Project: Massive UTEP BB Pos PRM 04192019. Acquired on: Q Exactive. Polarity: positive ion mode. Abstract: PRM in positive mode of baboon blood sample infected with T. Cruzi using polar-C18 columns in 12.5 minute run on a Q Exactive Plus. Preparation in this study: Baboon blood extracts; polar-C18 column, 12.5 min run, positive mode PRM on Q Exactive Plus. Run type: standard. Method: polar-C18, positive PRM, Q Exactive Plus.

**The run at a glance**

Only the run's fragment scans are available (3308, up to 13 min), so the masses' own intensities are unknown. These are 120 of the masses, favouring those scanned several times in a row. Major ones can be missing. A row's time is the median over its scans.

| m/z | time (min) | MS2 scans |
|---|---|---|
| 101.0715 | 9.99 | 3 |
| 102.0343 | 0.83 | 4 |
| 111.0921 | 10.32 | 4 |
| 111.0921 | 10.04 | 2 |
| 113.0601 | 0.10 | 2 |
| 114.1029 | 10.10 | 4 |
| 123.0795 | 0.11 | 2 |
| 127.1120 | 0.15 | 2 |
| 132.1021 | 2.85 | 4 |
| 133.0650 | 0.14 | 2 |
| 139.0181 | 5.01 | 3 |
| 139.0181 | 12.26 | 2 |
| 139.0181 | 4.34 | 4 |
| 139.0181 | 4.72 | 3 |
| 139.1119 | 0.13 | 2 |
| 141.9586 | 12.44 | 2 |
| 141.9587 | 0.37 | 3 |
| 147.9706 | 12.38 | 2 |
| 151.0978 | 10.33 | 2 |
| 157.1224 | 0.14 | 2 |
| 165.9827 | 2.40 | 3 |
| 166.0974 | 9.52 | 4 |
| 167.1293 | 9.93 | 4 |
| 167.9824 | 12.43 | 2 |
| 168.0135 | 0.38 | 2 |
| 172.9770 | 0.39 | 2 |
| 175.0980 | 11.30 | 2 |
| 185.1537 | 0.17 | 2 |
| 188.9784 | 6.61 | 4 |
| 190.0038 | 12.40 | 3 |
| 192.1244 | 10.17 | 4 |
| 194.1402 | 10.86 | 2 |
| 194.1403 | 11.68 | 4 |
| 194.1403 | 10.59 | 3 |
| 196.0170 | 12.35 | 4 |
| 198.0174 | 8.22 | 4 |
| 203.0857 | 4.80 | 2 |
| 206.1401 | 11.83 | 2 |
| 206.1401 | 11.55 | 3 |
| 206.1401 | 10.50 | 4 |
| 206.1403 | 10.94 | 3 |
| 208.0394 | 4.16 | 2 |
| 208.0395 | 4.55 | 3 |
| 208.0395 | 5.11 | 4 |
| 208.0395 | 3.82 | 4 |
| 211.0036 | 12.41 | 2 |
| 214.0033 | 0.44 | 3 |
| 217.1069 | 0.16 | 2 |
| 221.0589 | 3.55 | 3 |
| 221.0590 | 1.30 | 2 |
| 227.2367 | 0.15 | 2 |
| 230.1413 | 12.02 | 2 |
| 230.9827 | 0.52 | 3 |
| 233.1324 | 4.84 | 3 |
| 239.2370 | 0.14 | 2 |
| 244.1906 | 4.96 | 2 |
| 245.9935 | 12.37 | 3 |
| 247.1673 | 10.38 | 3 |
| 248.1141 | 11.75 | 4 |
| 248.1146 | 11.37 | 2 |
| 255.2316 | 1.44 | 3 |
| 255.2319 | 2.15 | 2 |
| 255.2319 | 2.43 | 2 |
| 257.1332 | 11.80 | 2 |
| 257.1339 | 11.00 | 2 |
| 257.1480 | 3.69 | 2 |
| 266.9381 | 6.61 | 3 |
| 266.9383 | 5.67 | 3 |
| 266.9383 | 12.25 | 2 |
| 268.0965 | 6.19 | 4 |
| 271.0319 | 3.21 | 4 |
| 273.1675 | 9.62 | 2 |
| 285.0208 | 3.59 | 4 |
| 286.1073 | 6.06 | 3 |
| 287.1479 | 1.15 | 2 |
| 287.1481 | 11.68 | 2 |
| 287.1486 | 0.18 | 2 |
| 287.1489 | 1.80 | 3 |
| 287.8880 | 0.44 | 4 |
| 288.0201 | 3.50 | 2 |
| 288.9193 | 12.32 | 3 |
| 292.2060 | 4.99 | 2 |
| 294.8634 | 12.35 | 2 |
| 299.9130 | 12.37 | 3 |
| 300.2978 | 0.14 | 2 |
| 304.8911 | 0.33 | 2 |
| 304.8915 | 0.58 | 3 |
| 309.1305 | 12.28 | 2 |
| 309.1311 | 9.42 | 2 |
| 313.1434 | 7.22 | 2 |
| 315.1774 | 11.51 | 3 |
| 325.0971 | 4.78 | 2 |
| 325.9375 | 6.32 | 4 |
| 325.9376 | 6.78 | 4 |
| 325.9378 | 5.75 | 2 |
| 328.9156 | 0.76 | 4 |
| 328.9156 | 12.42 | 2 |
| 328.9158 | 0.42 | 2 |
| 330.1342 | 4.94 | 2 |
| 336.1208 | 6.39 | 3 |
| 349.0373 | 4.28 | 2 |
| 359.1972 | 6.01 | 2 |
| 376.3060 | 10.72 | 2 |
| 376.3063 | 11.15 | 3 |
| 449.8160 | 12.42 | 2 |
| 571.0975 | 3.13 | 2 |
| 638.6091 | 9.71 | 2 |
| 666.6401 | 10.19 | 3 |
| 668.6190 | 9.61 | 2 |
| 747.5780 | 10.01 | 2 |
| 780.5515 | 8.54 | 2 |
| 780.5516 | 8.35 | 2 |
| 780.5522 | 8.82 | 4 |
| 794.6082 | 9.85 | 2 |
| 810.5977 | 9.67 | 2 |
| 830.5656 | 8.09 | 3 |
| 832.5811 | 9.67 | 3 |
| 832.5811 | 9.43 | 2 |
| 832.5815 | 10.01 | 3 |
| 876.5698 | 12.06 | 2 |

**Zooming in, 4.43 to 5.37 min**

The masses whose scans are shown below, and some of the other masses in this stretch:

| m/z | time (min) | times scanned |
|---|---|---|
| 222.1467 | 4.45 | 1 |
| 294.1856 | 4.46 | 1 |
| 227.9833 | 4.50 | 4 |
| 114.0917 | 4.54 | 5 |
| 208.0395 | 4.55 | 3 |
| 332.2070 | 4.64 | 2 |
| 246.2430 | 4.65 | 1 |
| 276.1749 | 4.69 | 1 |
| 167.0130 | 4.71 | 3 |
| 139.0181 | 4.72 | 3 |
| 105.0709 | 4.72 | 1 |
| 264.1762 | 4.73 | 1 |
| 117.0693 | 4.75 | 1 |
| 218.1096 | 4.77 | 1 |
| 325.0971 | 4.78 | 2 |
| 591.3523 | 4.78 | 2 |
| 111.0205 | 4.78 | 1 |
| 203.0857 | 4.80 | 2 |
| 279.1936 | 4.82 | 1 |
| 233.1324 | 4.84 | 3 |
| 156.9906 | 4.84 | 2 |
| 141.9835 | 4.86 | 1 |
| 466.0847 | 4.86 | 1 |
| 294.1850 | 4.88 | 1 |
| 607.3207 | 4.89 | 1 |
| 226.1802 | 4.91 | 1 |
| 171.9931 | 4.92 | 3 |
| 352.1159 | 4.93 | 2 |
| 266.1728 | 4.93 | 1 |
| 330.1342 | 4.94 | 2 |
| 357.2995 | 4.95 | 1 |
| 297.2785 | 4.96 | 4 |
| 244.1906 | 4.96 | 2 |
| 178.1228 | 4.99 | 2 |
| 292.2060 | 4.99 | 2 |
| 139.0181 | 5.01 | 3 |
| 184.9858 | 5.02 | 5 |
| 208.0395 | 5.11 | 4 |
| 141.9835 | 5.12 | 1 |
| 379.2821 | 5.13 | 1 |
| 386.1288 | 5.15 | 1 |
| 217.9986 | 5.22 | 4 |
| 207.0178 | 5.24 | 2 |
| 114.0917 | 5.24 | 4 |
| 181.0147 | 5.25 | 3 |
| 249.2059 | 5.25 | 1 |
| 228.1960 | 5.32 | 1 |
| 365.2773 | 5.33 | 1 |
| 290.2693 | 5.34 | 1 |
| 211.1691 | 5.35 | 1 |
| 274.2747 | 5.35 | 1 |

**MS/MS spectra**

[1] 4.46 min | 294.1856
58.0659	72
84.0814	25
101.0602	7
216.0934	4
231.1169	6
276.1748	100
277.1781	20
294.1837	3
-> Neutral losses: H2O to 276.1748. [M+H]+ of C20H23NO; best candidate, uncertain: E-10-Hydroxyamitriptyline, CN(C)CCC=C1c2ccccc2CC(O)c2ccccc21. Estimated probability 0.69. Likely class: Dibenzocycloheptenes.
Structure candidates for C20H23NO [M+H]+, most likely first:
- E-10-Hydroxyamitriptyline, CN(C)CCC=C1c2ccccc2CC(O)c2ccccc21 69%
- CN(C)CCCC1(O)c2ccccc2C=Cc2ccccc21 7%
- not listed 24%

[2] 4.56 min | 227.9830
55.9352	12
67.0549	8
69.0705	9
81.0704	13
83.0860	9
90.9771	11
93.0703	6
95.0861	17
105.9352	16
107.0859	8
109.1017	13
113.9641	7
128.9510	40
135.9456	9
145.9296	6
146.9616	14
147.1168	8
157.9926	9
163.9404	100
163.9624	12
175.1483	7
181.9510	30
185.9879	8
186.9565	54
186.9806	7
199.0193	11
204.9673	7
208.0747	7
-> Likely inorganic or metal-containing ion. This scan alone may not settle the call. Estimated probability 0.78.

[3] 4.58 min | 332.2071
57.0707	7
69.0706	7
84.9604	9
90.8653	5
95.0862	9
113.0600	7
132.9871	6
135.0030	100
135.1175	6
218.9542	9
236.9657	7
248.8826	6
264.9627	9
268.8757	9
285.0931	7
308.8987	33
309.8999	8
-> Ion formula probably C16H30NO6+. This scan alone may not settle the call.

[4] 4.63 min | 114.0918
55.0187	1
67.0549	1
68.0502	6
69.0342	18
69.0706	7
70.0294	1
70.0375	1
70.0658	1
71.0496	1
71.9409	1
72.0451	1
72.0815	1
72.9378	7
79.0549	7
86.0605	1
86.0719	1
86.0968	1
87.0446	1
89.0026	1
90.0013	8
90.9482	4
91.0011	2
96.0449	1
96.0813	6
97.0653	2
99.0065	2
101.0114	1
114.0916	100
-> Neutral losses: H2O to 96.0813, H2O + NH3 to 79.0549, CH3NO to 69.0706, C2H7N to 69.0342. C6H12NO+; most likely C6H11NO as [M+H]+. No structure assigned. Estimated probability 0.71.
Structure candidates, most likely first:
- Caprolactam, OC1=NCCCCC1 as [M+H]+ 38%
- Aminocaproic acid, NCCCCCC(=O)O as [M+H-H2O]+ 15%
- not listed 47%

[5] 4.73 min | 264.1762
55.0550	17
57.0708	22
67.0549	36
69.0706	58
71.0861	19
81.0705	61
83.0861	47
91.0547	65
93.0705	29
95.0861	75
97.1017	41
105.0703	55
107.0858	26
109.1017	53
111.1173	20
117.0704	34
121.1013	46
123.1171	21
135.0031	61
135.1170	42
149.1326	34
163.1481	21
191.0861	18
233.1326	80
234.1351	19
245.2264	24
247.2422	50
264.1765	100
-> Fragments with one fitting formula: 105.0703 C8H9+, 91.0547 C7H7+, 83.0861 C6H11+, 81.0705 C6H9+, 69.0706 C5H9+. Often a marker: 91.0547 (benzyl or tropylium); isomers are possible. Ranked ion formulas (unconfirmed): C19H22N+ 0.38.

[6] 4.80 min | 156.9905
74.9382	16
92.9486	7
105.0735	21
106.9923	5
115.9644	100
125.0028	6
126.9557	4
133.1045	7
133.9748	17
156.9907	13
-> Likely inorganic or metal-containing ion. Estimated probability 0.80.

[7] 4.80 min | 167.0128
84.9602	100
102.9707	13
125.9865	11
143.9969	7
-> Likely calcium adduct ion: CaC5H7N2O2+. Estimated probability 0.89.

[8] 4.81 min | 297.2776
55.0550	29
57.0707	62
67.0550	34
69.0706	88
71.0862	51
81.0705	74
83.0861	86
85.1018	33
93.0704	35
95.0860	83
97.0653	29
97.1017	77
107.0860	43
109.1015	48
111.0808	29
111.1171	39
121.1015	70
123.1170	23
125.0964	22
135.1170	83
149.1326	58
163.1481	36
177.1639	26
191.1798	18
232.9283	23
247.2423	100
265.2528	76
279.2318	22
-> Neutral losses: CH4O to 265.2528. Assigned ions: 247.2423 C18H31+, 135.1170 C10H15+, 97.1017 C7H13+, 95.0860 C7H11+, 83.0861 C6H11+, 69.0706 C5H9+. A weak lead: FA 18:1 methyl ester, C19H36O2, [M+H]+. Estimated probability 0.65.

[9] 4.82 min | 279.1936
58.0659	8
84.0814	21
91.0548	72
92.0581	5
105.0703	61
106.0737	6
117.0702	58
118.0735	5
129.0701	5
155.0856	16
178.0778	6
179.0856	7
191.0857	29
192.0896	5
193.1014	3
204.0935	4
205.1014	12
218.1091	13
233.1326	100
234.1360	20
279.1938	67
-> Ion formula probably C20H24N+. The selected precursor is its M+1 isotope peak. Estimated probability 0.71.

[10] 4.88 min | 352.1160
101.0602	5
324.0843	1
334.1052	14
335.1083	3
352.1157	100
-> Neutral losses: H2O to 334.1052. Peaks explained: 334.1052 C18H17NNaO4+, 324.0843 C16H15NNaO5+, 101.0602 C5H9O2+. Ion formula probably C18H19NNaO5+. Estimated probability 0.63.

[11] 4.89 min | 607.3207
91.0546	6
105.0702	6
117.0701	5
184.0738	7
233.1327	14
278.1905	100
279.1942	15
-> Fragments with one fitting formula: 117.0701 C9H9+, 105.0702 C8H9+, 91.0546 C7H7+.

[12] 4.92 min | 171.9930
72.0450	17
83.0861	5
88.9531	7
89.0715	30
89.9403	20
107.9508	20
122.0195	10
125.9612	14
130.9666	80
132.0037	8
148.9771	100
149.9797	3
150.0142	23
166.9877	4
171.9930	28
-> Likely inorganic or metal-containing ion. Estimated probability 0.80.

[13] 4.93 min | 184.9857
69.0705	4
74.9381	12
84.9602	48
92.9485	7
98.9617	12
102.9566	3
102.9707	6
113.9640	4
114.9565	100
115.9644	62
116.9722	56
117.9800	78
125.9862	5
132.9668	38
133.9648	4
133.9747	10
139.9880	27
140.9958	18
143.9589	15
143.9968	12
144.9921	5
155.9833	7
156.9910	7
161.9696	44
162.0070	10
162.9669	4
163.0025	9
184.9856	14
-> Likely inorganic or metal-containing ion. Estimated probability 0.80.

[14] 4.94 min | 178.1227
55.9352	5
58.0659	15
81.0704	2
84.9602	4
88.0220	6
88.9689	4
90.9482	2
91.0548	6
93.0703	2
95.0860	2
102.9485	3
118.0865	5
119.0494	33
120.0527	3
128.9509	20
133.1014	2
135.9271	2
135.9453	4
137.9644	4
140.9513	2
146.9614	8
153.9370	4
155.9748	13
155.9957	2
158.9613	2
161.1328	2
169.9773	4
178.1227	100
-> Neutral losses: C3H9N to 119.0494. Tentatively trimethyl(phenacyl)azanium, C[N+](C)(C)CC(=O)c1ccccc1 or a related isomer (C11H16NO, [M]+).

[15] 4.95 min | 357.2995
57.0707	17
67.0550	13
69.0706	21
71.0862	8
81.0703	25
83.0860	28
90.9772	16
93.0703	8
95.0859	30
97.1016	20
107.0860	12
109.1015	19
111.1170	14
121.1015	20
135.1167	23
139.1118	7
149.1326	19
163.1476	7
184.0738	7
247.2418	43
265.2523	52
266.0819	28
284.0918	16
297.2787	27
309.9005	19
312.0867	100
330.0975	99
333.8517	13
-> Neutral losses: C2H4O2 to 297.2787. Composition C21H41O4+; not identified further. Estimated probability 0.98.

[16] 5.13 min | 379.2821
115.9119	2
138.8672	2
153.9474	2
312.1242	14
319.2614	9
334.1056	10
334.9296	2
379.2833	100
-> Neutral losses: C2H4O2 to 319.2614. Ion formula probably C21H40NaO4+.

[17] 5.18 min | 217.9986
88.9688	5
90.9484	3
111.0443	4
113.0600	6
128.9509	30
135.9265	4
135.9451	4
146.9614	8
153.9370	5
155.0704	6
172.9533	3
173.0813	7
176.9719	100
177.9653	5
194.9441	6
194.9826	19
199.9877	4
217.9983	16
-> Likely inorganic or metal-containing ion. Estimated probability 0.80.

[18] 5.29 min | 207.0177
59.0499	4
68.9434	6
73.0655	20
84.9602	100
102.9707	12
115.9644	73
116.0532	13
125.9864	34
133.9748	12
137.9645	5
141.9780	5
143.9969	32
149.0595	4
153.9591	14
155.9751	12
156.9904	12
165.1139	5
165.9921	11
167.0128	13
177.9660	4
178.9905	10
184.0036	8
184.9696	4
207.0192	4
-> Likely inorganic or metal-containing ion. Estimated probability 0.80.

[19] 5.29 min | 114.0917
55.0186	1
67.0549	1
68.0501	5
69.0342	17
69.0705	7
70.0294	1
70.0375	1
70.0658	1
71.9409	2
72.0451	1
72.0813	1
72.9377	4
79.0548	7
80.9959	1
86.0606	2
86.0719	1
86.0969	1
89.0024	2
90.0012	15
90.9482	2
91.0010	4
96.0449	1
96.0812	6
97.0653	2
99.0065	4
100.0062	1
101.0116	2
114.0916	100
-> Neutral losses: H2O to 96.0812, H2O + NH3 to 79.0548, CH3NO to 69.0705, C2H7N to 69.0342. Assigned ions: 96.0812 C6H10N+, 79.0548 C6H7+, 69.0705 C5H9+, 69.0342 C4H5O+. C6H12NO+; most likely C6H11NO as [M+H]+. No structure assigned. Estimated probability 0.70.
Structure candidates, most likely first:
- Caprolactam, OC1=NCCCCC1 as [M+H]+ 32%
- Aminocaproic acid, NCCCCCC(=O)O as [M+H-H2O]+ 5%
- not listed 63%

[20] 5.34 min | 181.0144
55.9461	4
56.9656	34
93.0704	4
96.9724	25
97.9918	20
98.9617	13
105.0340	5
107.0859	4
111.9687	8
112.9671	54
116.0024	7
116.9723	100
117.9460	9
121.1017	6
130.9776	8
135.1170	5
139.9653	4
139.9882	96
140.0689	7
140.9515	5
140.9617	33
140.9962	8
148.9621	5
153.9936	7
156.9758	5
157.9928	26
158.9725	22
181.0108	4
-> Likely inorganic or metal-containing ion. Estimated probability 0.80.

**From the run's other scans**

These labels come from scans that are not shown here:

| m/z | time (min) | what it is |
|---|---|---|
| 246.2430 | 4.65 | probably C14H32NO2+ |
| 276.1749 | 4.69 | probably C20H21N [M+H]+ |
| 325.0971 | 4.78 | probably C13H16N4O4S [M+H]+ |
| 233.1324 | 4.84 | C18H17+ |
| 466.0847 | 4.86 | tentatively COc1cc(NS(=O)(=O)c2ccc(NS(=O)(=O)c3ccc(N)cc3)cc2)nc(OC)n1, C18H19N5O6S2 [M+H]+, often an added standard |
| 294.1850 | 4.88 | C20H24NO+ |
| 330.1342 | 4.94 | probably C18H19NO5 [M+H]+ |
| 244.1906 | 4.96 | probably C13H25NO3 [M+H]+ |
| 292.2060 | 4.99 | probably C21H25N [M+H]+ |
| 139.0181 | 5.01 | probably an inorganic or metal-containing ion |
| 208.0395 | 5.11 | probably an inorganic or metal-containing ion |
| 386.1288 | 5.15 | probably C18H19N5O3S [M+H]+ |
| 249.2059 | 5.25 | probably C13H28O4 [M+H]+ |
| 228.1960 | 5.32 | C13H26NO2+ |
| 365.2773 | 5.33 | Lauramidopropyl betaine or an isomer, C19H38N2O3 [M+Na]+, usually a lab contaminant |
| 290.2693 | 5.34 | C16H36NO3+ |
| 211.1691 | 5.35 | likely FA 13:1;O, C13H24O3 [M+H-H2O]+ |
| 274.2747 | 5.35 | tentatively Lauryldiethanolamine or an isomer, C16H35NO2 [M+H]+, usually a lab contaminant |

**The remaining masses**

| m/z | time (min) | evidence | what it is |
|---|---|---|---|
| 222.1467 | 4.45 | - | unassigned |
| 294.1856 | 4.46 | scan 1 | tentatively E-10-Hydroxyamitriptyline, C20H23NO [M+H]+ |
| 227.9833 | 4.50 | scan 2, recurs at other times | probably an inorganic or metal-containing ion (perhaps background, or a peak's tail) |
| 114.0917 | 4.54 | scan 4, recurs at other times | probably C6H11NO [M+H]+ (perhaps background, or a peak's tail) |
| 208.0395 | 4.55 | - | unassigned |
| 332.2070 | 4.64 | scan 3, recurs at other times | tentatively C16H30NO6+ (perhaps background, or a peak's tail) |
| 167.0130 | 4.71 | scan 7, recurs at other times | probably a calcium adduct ion (perhaps background, or a peak's tail) |
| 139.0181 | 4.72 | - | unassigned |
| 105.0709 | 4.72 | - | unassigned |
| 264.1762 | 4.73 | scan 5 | unassigned |
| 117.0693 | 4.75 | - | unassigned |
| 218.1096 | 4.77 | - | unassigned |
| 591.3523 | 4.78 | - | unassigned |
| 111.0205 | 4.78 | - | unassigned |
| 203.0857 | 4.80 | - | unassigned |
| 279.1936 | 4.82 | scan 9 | perhaps an isotope peak of C20H24N+ |
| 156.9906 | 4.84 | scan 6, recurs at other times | probably an inorganic or metal-containing ion (perhaps background, or a peak's tail) |
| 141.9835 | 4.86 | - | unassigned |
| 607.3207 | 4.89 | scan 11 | unassigned |
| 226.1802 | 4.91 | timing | probably [M+H-H2O]+ of the molecule that gives 244.1906 (C13H25NO3) |
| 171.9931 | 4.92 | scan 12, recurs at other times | probably an inorganic or metal-containing ion (perhaps background, or a peak's tail) |
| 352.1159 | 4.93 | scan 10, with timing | probably [M+Na]+ of the molecule that gives 330.1342 (C18H19NO5) |
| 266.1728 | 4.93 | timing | probably [M+Na]+ of the molecule that gives 244.1906 (C13H25NO3) |
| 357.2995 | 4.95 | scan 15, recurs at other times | C21H41O4+ (perhaps background, or a peak's tail) |
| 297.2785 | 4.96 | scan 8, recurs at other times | tentatively FA 18:1 methyl ester, C19H36O2 [M+H]+ (perhaps background, or a peak's tail) |
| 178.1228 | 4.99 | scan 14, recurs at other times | tentatively trimethyl(phenacyl)azanium or an isomer, C11H16NO [M]+ (perhaps background, or a peak's tail) |
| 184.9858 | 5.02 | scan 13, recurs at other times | probably an inorganic or metal-containing ion (perhaps background, or a peak's tail) |
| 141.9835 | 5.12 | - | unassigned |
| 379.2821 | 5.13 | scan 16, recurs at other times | tentatively C21H40NaO4+ (perhaps background, or a peak's tail) |
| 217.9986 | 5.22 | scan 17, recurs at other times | probably an inorganic or metal-containing ion (perhaps background, or a peak's tail) |
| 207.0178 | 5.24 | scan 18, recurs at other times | probably an inorganic or metal-containing ion (perhaps background, or a peak's tail) |
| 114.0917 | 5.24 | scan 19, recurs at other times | probably C6H11NO [M+H]+ (perhaps background, or a peak's tail) |
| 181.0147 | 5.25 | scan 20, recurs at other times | probably an inorganic or metal-containing ion (perhaps background, or a peak's tail) |

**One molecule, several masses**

- At 4.94 min, 2 masses probably come from one molecule, C18H19NO5: 330.1342 [M+H]+ and 352.1159 [M+Na]+.
- At 4.96 min, 3 masses probably come from one molecule, C13H25NO3: 244.1906 [M+H]+, 266.1728 [M+Na]+ and 226.1802 [M+H-H2O]+.